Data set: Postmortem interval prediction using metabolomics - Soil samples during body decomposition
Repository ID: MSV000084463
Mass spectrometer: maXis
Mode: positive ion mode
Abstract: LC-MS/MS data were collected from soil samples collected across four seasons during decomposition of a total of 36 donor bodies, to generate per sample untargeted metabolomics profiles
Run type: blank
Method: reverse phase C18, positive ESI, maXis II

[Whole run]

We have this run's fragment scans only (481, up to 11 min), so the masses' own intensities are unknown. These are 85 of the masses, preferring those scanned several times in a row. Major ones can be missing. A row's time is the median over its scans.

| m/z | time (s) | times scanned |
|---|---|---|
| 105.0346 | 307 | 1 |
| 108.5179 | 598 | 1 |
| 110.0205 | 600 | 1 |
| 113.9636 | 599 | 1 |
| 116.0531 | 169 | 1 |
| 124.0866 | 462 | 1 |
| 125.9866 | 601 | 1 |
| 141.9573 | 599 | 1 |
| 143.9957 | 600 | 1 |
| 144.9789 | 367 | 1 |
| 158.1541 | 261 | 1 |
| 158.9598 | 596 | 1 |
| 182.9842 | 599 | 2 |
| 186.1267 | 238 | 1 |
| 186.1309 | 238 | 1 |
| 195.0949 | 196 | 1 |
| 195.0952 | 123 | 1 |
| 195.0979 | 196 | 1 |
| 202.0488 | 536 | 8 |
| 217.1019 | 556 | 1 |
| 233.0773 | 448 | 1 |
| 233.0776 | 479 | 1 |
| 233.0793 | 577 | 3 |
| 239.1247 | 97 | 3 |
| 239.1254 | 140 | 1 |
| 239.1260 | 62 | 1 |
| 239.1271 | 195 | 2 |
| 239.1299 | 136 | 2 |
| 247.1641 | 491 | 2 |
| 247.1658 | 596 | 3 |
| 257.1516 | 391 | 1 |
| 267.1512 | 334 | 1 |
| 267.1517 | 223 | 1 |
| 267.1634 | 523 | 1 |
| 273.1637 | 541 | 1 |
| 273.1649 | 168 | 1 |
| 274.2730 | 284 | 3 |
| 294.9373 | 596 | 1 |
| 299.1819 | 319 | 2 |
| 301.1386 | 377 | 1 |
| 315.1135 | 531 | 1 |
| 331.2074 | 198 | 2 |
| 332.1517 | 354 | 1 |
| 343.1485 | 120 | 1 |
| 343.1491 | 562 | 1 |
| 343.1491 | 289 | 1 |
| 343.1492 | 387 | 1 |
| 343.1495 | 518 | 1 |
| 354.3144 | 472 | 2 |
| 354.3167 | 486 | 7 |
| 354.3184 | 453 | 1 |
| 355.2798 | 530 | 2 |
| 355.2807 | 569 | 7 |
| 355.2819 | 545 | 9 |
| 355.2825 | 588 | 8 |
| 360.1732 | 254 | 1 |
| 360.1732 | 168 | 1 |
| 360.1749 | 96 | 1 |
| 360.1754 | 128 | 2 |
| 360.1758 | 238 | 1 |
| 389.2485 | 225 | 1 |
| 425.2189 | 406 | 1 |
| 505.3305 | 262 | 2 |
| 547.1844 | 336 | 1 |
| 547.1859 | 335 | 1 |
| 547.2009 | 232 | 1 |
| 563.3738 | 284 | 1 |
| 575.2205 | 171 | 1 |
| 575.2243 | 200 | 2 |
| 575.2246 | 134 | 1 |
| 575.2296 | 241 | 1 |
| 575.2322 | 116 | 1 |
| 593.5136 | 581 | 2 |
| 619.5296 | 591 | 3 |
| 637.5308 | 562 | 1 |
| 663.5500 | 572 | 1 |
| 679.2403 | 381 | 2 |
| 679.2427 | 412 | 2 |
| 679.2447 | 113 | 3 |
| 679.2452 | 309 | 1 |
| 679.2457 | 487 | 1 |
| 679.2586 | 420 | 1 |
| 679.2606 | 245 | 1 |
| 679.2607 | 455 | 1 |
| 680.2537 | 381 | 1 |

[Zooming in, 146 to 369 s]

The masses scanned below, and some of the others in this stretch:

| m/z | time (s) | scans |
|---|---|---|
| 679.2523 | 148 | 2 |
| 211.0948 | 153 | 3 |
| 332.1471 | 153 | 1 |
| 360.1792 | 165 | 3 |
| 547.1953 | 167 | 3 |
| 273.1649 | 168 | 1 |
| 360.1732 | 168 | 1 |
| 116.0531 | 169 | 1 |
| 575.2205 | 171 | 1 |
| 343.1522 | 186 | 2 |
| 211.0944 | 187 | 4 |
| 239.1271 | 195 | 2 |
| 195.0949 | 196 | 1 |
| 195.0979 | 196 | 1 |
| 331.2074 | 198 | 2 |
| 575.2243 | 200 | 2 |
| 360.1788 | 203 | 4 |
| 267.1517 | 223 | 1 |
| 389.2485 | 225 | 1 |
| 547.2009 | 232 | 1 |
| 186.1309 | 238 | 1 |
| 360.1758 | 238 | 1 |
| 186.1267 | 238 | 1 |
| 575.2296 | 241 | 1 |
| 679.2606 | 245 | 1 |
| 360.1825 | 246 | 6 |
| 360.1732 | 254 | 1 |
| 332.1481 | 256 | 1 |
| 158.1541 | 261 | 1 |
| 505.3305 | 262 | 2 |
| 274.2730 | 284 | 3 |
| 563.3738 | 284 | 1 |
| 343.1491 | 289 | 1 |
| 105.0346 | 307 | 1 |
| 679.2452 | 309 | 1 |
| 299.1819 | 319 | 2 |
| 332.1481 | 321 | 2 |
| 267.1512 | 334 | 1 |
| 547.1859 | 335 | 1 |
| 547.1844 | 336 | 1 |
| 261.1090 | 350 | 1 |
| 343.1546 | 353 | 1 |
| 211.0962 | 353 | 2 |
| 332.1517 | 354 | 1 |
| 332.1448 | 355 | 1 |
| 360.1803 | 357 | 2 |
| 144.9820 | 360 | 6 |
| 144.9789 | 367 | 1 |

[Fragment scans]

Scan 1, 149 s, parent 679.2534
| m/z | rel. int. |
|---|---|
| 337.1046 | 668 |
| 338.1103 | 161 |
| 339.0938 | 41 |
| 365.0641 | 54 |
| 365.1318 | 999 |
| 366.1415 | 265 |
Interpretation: Tentative formulas, best first: C33H43O15+, score 0.27. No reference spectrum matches.

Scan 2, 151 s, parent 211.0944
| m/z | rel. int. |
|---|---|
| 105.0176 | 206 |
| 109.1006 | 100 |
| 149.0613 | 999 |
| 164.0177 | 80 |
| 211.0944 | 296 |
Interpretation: Likely 2-(2-Hydroxyethoxy)ethyl benzoate, O=C(OCCOCCO)c1ccccc1 (C11H14O4, [M+H]+). This scan alone may not settle the call. Estimated probability 0.74.
Possible structures for C11H14O4 [M+H]+ (probability):
2-(2-Hydroxyethoxy)ethyl benzoate, O=C(OCCOCCO)c1ccccc1 (74%)
something else (26%)
Assigned peaks:
211.0944 C11H15O4+ (precursor)
149.0613 C9H9O2+ (C2H6O2 lost)
109.1006 C8H13+
105.0176 C3H5O4+

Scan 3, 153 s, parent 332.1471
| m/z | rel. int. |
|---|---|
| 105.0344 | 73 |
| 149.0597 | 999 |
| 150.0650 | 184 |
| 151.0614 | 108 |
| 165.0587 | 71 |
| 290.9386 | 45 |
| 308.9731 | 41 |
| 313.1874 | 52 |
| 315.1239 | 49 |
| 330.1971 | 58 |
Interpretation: Diethylene glycol dibenzoate, O=C(OCCOCCOC(=O)c1ccccc1)c1ccccc1; C18H18O5, [M+NH4]+. No standard was run. Estimated probability 0.95.
Possible structures for C18H18O5 [M+NH4]+ (probability):
Diethylene glycol dibenzoate, O=C(OCCOCCOC(=O)c1ccccc1)c1ccccc1 (95%)
something else (5%)
Assigned peaks:
315.1239 C18H19O5+ (NH3 lost)
149.0597 C9H9O2+
105.0344 C7H5O+ benzoyl

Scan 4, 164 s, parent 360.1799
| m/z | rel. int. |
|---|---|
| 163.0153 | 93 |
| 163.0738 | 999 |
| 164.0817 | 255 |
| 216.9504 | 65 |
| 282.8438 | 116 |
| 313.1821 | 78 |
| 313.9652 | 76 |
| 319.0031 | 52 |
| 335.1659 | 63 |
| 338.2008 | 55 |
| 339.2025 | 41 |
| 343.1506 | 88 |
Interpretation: Best ion formula, uncertain: C20H26NO5+. This scan alone may not settle the call. Estimated probability 0.84.
Assigned peaks:
343.1506 C20H23O5+ (NH3 lost)
163.0738 C10H11O2+

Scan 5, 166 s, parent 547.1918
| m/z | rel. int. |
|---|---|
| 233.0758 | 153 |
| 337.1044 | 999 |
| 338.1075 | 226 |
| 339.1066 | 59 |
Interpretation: Tentative formulas, best first: C26H31N2O11+, score 0.10. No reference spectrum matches.

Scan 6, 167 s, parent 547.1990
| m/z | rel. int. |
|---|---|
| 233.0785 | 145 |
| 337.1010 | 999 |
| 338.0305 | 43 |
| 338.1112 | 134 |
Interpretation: Tentative formulas, best first: C32H32KN2O4+, score 0.10. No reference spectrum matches.

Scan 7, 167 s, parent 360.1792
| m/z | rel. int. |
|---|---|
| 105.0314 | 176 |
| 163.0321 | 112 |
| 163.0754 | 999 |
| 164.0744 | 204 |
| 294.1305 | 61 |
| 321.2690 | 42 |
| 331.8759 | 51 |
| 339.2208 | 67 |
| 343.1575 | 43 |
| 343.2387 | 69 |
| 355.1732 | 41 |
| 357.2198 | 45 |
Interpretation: Best ion formula, uncertain: C20H26NO5+. This scan alone may not settle the call. Estimated probability 0.84.
Assigned peaks:
343.1575 C20H23O5+ (NH3 lost)
294.1305 C15H20NO5+ (C5H6 lost)
163.0754 C10H11O2+

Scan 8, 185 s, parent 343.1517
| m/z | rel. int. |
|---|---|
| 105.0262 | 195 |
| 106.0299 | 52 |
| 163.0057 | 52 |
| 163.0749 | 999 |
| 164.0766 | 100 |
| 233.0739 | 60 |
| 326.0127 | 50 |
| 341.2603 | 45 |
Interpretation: Likely Di(propylene glycol) dibenzoate, CC(COCC(C)OC(=O)c1ccccc1)OC(=O)c1ccccc1 (C20H22O5, [M+H]+). Estimated probability 0.72.
Possible structures for C20H22O5 [M+H]+ (probability):
Di(propylene glycol) dibenzoate, CC(COCC(C)OC(=O)c1ccccc1)OC(=O)c1ccccc1 (72%)
something else (28%)
Assigned peaks:
163.0749 C10H11O2+

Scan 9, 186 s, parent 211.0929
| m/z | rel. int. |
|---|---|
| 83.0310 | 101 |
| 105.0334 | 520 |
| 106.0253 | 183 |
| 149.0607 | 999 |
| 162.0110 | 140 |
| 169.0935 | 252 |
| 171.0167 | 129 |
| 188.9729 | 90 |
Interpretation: Best ion formula, uncertain: C9H16NaO4+. Another ion of the same compound would help confirm this.

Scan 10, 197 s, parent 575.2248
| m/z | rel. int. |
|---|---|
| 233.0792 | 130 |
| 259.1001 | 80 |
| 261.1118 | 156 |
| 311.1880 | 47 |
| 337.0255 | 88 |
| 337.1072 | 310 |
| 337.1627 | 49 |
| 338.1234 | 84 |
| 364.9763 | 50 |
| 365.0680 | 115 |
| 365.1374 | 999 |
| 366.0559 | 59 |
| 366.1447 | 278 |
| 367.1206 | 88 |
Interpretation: Likely formula C31H36O9 ([M+Na]+, ion C31H36NaO9+). This scan alone may not settle the call. Estimated probability 0.73.
Assigned peaks:
367.1206 C21H19O6+
365.0680 C20H13O7+
311.1880 C17H27O5+
259.1001 C8H19O9+

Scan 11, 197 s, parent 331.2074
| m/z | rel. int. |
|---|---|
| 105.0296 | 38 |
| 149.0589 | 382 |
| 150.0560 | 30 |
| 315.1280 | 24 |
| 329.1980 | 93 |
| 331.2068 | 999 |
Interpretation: The ion is C15H32NaO6+. Another ion of the same compound would help confirm this.

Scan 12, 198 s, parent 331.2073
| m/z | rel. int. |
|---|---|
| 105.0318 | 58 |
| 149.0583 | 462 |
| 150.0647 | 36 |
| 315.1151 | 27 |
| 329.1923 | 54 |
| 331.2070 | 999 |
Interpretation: Likely formula C15H32O6 ([M+Na]+, ion C15H32NaO6+). Another ion of the same compound would help confirm this. Estimated probability 0.91.

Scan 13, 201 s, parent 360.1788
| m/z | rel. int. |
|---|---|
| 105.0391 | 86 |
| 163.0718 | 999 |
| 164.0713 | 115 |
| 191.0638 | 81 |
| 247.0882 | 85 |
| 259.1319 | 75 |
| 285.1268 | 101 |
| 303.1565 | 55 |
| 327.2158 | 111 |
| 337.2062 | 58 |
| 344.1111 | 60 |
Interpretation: The ion is C20H26NO5+. This scan alone may not settle the call. Much of the strong signal is not assigned to this ion.

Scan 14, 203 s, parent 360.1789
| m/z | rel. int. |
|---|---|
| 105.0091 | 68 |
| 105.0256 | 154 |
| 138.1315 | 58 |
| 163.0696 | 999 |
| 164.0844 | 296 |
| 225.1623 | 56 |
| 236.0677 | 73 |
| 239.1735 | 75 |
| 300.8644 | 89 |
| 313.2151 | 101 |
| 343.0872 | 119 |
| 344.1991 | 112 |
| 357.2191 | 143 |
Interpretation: Best ion formula, uncertain: C20H26NO5+. This scan alone may not settle the call. Much of the strong signal is not assigned to this ion.

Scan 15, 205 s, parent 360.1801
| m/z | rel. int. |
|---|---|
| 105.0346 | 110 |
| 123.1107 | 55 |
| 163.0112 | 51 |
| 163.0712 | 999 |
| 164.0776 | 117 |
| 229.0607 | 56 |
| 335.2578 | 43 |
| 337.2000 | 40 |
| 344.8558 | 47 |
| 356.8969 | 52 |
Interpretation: Best ion formula, uncertain: C20H26NO5+. This scan alone may not settle the call. Much of the strong signal is not assigned to this ion.

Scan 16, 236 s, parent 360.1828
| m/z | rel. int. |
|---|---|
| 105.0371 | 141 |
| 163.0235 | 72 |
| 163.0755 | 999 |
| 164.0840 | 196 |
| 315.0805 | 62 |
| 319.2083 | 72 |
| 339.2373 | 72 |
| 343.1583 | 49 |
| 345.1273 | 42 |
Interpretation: [M+NH4]+ of C20H22O5; a weak lead is Di(propylene glycol) dibenzoate, CC(COCC(C)OC(=O)c1ccccc1)OC(=O)c1ccccc1 or something close to it. This scan alone may not settle the call. Estimated probability 0.59.
Possible structures for C20H22O5 [M+NH4]+ (probability):
Di(propylene glycol) dibenzoate, CC(COCC(C)OC(=O)c1ccccc1)OC(=O)c1ccccc1 (26%)
2-(2-benzoyloxypropoxy)propyl benzoate, CC(COC(=O)c1ccccc1)OCC(C)OC(=O)c1ccccc1 (9%)
2-(1-benzoyloxypropan-2-yloxy)propyl benzoate, CC(COC(=O)c1ccccc1)OC(C)COC(=O)c1ccccc1 (8%)
3-(3-benzoyloxypropoxy)propyl benzoate, O=C(OCCCOCCCOC(=O)c1ccccc1)c1ccccc1 (6%)
something else (51%)
Assigned peaks:
163.0755 C10H11O2+

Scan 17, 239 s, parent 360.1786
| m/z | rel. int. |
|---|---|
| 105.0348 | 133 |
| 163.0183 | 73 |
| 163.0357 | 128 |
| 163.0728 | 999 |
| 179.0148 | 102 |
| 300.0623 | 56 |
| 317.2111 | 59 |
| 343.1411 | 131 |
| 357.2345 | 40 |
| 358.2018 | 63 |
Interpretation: Best ion formula, uncertain: C20H26NO5+. This scan alone may not settle the call. Much of the strong signal is not assigned to this ion.

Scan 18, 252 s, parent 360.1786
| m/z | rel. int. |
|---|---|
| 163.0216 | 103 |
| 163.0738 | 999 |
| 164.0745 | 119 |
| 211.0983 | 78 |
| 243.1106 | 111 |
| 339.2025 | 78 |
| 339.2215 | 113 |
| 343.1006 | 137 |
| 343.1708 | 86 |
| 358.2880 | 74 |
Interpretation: [M+NH4]+ of C20H22O5; best candidate, uncertain: Di(propylene glycol) dibenzoate, CC(COCC(C)OC(=O)c1ccccc1)OC(=O)c1ccccc1. This scan alone may not settle the call. Estimated probability 0.56.
Possible structures for C20H22O5 [M+NH4]+ (probability):
Di(propylene glycol) dibenzoate, CC(COCC(C)OC(=O)c1ccccc1)OC(=O)c1ccccc1 (56%)
2-(2-benzoyloxypropoxy)propyl benzoate, CC(COC(=O)c1ccccc1)OCC(C)OC(=O)c1ccccc1 (10%)
2-(1-benzoyloxypropan-2-yloxy)propyl benzoate, CC(COC(=O)c1ccccc1)OC(C)COC(=O)c1ccccc1 (5%)
3-(3-benzoyloxypropoxy)propyl benzoate, O=C(OCCCOCCCOC(=O)c1ccccc1)c1ccccc1 (4%)
something else (25%)
Assigned peaks:
211.0983 C11H15O4+
163.0738 C10H11O2+

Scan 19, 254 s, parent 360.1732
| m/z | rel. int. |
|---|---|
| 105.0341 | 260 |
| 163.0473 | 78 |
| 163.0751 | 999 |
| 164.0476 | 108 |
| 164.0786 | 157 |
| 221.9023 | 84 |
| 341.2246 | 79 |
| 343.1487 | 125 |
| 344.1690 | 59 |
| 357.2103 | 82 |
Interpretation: Neutral losses: NH3 to 343.1487. Tentative formulas, best first: C15H26N3O7+, score 0.29; C13H27N3NaO7+, score 0.20. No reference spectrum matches.

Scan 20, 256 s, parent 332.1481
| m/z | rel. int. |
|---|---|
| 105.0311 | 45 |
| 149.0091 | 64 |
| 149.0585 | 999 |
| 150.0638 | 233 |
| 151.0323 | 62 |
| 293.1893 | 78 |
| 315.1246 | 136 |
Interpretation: Diethylene glycol dibenzoate, O=C(OCCOCCOC(=O)c1ccccc1)c1ccccc1; C18H18O5, [M+NH4]+. No standard was run. Estimated probability 0.95.
Possible structures for C18H18O5 [M+NH4]+ (probability):
Diethylene glycol dibenzoate, O=C(OCCOCCOC(=O)c1ccccc1)c1ccccc1 (95%)
something else (5%)
Assigned peaks:
315.1246 C18H19O5+ (NH3 lost)
149.0585 C9H9O2+

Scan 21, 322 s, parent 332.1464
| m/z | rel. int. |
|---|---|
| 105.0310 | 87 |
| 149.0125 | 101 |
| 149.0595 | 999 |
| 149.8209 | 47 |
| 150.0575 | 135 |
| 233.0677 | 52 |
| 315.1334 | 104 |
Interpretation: Diethylene glycol dibenzoate, O=C(OCCOCCOC(=O)c1ccccc1)c1ccccc1; C18H18O5, [M+NH4]+. No standard was run. Estimated probability 0.96.
Possible structures for C18H18O5 [M+NH4]+ (probability):
Diethylene glycol dibenzoate, O=C(OCCOCCOC(=O)c1ccccc1)c1ccccc1 (96%)
something else (4%)
Assigned peaks:
149.0595 C9H9O2+

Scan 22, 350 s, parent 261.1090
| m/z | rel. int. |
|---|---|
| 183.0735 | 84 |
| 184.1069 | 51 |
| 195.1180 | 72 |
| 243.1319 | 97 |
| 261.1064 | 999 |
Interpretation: Best ion formula, uncertain: C13H18NaO4+. Another ion of the same compound would help confirm this.

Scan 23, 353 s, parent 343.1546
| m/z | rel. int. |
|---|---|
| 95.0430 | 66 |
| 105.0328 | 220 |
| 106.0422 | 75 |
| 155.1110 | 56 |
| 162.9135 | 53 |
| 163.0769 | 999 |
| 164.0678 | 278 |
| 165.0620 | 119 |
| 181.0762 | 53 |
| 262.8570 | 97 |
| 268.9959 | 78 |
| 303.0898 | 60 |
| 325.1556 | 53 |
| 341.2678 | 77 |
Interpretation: Likely Di(propylene glycol) dibenzoate, CC(COCC(C)OC(=O)c1ccccc1)OC(=O)c1ccccc1 (C20H22O5, [M+H]+). This scan alone may not settle the call. Estimated probability 0.74.
Possible structures for C20H22O5 [M+H]+ (probability):
Di(propylene glycol) dibenzoate, CC(COCC(C)OC(=O)c1ccccc1)OC(=O)c1ccccc1 (74%)
2-(2-benzoyloxypropoxy)propyl benzoate, CC(COC(=O)c1ccccc1)OCC(C)OC(=O)c1ccccc1 (5%)
something else (21%)
Assigned peaks:
163.0769 C10H11O2+
105.0328 C7H5O+ benzoyl

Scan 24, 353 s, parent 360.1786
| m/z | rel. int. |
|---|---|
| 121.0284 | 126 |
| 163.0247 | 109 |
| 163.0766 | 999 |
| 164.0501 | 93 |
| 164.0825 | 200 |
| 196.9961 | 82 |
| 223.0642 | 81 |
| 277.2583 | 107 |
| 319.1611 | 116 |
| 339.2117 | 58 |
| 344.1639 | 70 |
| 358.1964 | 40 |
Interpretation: Best ion formula, uncertain: C20H26NO5+. This scan alone may not settle the call. Estimated probability 0.85.
Assigned peaks:
163.0766 C10H11O2+
121.0284 C7H5O2+

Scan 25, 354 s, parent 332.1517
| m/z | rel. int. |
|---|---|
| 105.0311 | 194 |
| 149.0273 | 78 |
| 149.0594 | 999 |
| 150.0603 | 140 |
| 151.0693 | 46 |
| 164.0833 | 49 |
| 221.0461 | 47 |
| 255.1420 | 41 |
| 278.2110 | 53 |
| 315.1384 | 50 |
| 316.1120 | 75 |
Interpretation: Likely Diethylene glycol dibenzoate, O=C(OCCOCCOC(=O)c1ccccc1)c1ccccc1 (C18H18O5, [M+NH4]+). This scan alone may not settle the call. Estimated probability 0.89.
Possible structures for C18H18O5 [M+NH4]+ (probability):
Diethylene glycol dibenzoate, O=C(OCCOCCOC(=O)c1ccccc1)c1ccccc1 (89%)
something else (11%)
Assigned peaks:
221.0461 C11H9O5+
149.0594 C9H9O2+

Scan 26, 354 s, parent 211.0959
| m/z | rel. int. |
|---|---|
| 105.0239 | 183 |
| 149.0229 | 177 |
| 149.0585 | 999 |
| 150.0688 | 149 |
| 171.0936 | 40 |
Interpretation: Likely formula C11H14O4 ([M+H]+, ion C11H15O4+). Estimated probability 0.91.
Possible structures for C11H14O4 [M+H]+ (probability):
2-hydroxyethyl 4-ethoxybenzoate, CCOc1ccc(C(=O)OCCO)cc1 (in silico) (11%)
2-(2-Hydroxyethoxy)ethyl benzoate, O=C(OCCOCCO)c1ccccc1 (7%)
something else (82%)
Assigned peaks:
149.0585 C9H9O2+ (C2H6O2 lost)
149.0229 C8H5O3+

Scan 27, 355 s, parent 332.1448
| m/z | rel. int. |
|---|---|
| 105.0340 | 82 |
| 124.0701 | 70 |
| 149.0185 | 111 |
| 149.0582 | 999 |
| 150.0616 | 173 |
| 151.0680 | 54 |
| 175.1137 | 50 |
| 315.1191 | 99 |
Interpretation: Diethylene glycol dibenzoate, O=C(OCCOCCOC(=O)c1ccccc1)c1ccccc1; C18H18O5, [M+NH4]+. No standard was run. Estimated probability 0.94.
Possible structures for C18H18O5 [M+NH4]+ (probability):
Diethylene glycol dibenzoate, O=C(OCCOCCOC(=O)c1ccccc1)c1ccccc1 (94%)
something else (6%)
Assigned peaks:
315.1191 C18H19O5+ (NH3 lost)
175.1137 C12H15O+
149.0582 C9H9O2+
105.0340 C7H5O+ benzoyl

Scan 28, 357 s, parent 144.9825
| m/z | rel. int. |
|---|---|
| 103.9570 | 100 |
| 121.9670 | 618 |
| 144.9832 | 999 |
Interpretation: The ion is C5H2N2NaS+. This scan alone may not settle the call.

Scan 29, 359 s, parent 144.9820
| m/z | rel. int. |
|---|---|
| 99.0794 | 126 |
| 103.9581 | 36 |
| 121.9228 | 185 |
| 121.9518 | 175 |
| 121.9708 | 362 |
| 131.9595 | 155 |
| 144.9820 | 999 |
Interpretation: Best ion formula, uncertain: C5H2N2NaS+. This scan alone may not settle the call. Much of the strong signal is not assigned to this ion.

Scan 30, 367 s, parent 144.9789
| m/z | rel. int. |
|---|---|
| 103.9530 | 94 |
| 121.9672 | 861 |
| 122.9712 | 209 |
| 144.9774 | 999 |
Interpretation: Likely inorganic or metal-containing ion. This scan alone may not settle the call. Estimated probability 0.75.

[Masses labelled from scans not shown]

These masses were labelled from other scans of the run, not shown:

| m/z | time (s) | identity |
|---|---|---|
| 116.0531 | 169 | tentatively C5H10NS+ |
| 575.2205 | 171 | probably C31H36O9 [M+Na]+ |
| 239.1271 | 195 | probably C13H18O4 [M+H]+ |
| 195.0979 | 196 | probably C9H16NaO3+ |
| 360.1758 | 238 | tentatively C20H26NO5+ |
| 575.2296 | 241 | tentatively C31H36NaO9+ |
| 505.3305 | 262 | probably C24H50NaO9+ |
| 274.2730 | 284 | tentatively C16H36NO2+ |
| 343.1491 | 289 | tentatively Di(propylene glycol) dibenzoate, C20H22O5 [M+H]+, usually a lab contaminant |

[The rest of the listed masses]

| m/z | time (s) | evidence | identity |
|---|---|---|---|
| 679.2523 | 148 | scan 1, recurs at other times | not assigned (perhaps background, or a peak's tail) |
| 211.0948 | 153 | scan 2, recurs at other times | likely 2-(2-Hydroxyethoxy)ethyl benzoate, C11H14O4 [M+H]+, usually a lab contaminant (perhaps background, or a peak's tail) |
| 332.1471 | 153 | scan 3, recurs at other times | Diethylene glycol dibenzoate, C18H18O5 [M+NH4]+, usually a lab contaminant (perhaps background, or a peak's tail) |
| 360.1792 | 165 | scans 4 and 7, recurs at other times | tentatively C20H26NO5+ (perhaps background, or a peak's tail) |
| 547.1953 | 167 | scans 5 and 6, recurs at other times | not assigned (perhaps background, or a peak's tail) |
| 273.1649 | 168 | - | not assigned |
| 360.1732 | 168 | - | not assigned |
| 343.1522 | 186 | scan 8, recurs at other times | likely Di(propylene glycol) dibenzoate, C20H22O5 [M+H]+, usually a lab contaminant (perhaps background, or a peak's tail) |
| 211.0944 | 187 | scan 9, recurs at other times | tentatively C9H16NaO4+ (perhaps background, or a peak's tail) |
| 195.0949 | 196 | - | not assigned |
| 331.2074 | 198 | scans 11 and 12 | probably C15H32O6 [M+Na]+ |
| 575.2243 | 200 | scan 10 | probably C31H36O9 [M+Na]+ |
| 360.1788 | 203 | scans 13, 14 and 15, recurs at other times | probably C20H26NO5+ (the spectrum may be mixed) (perhaps background, or a peak's tail) |
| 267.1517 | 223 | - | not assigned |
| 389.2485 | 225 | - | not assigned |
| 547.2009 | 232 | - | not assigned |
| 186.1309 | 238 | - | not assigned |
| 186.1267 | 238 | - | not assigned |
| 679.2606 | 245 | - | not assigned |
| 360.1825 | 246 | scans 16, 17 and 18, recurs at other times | tentatively Di(propylene glycol) dibenzoate or an isomer, C20H22O5 [M+NH4]+, usually a lab contaminant (perhaps background, or a peak's tail) |
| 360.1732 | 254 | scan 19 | not assigned |
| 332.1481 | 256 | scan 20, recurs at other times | Diethylene glycol dibenzoate, C18H18O5 [M+NH4]+, usually a lab contaminant (perhaps background, or a peak's tail) |
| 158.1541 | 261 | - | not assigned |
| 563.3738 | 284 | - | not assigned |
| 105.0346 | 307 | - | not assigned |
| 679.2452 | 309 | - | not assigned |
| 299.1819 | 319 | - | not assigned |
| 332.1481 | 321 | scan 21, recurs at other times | Diethylene glycol dibenzoate, C18H18O5 [M+NH4]+, usually a lab contaminant (perhaps background, or a peak's tail) |
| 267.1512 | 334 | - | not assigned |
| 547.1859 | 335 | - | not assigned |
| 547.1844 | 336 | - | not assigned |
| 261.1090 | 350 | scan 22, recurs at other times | tentatively C13H18NaO4+ (perhaps background, or a peak's tail) |
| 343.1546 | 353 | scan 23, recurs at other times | likely Di(propylene glycol) dibenzoate, C20H22O5 [M+H]+, usually a lab contaminant (perhaps background, or a peak's tail) |
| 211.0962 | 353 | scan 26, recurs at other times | probably C11H14O4 [M+H]+ (perhaps background, or a peak's tail) |
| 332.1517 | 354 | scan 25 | likely Diethylene glycol dibenzoate, C18H18O5 [M+NH4]+, usually a lab contaminant |
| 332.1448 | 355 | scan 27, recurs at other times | Diethylene glycol dibenzoate, C18H18O5 [M+NH4]+, usually a lab contaminant (perhaps background, or a peak's tail) |
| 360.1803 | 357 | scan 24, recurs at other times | tentatively C20H26NO5+ (perhaps background, or a peak's tail) |
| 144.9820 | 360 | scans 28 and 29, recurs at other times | probably C5H2N2NaS+ (perhaps background, or a peak's tail) |
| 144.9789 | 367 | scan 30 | probably an inorganic or metal-containing ion |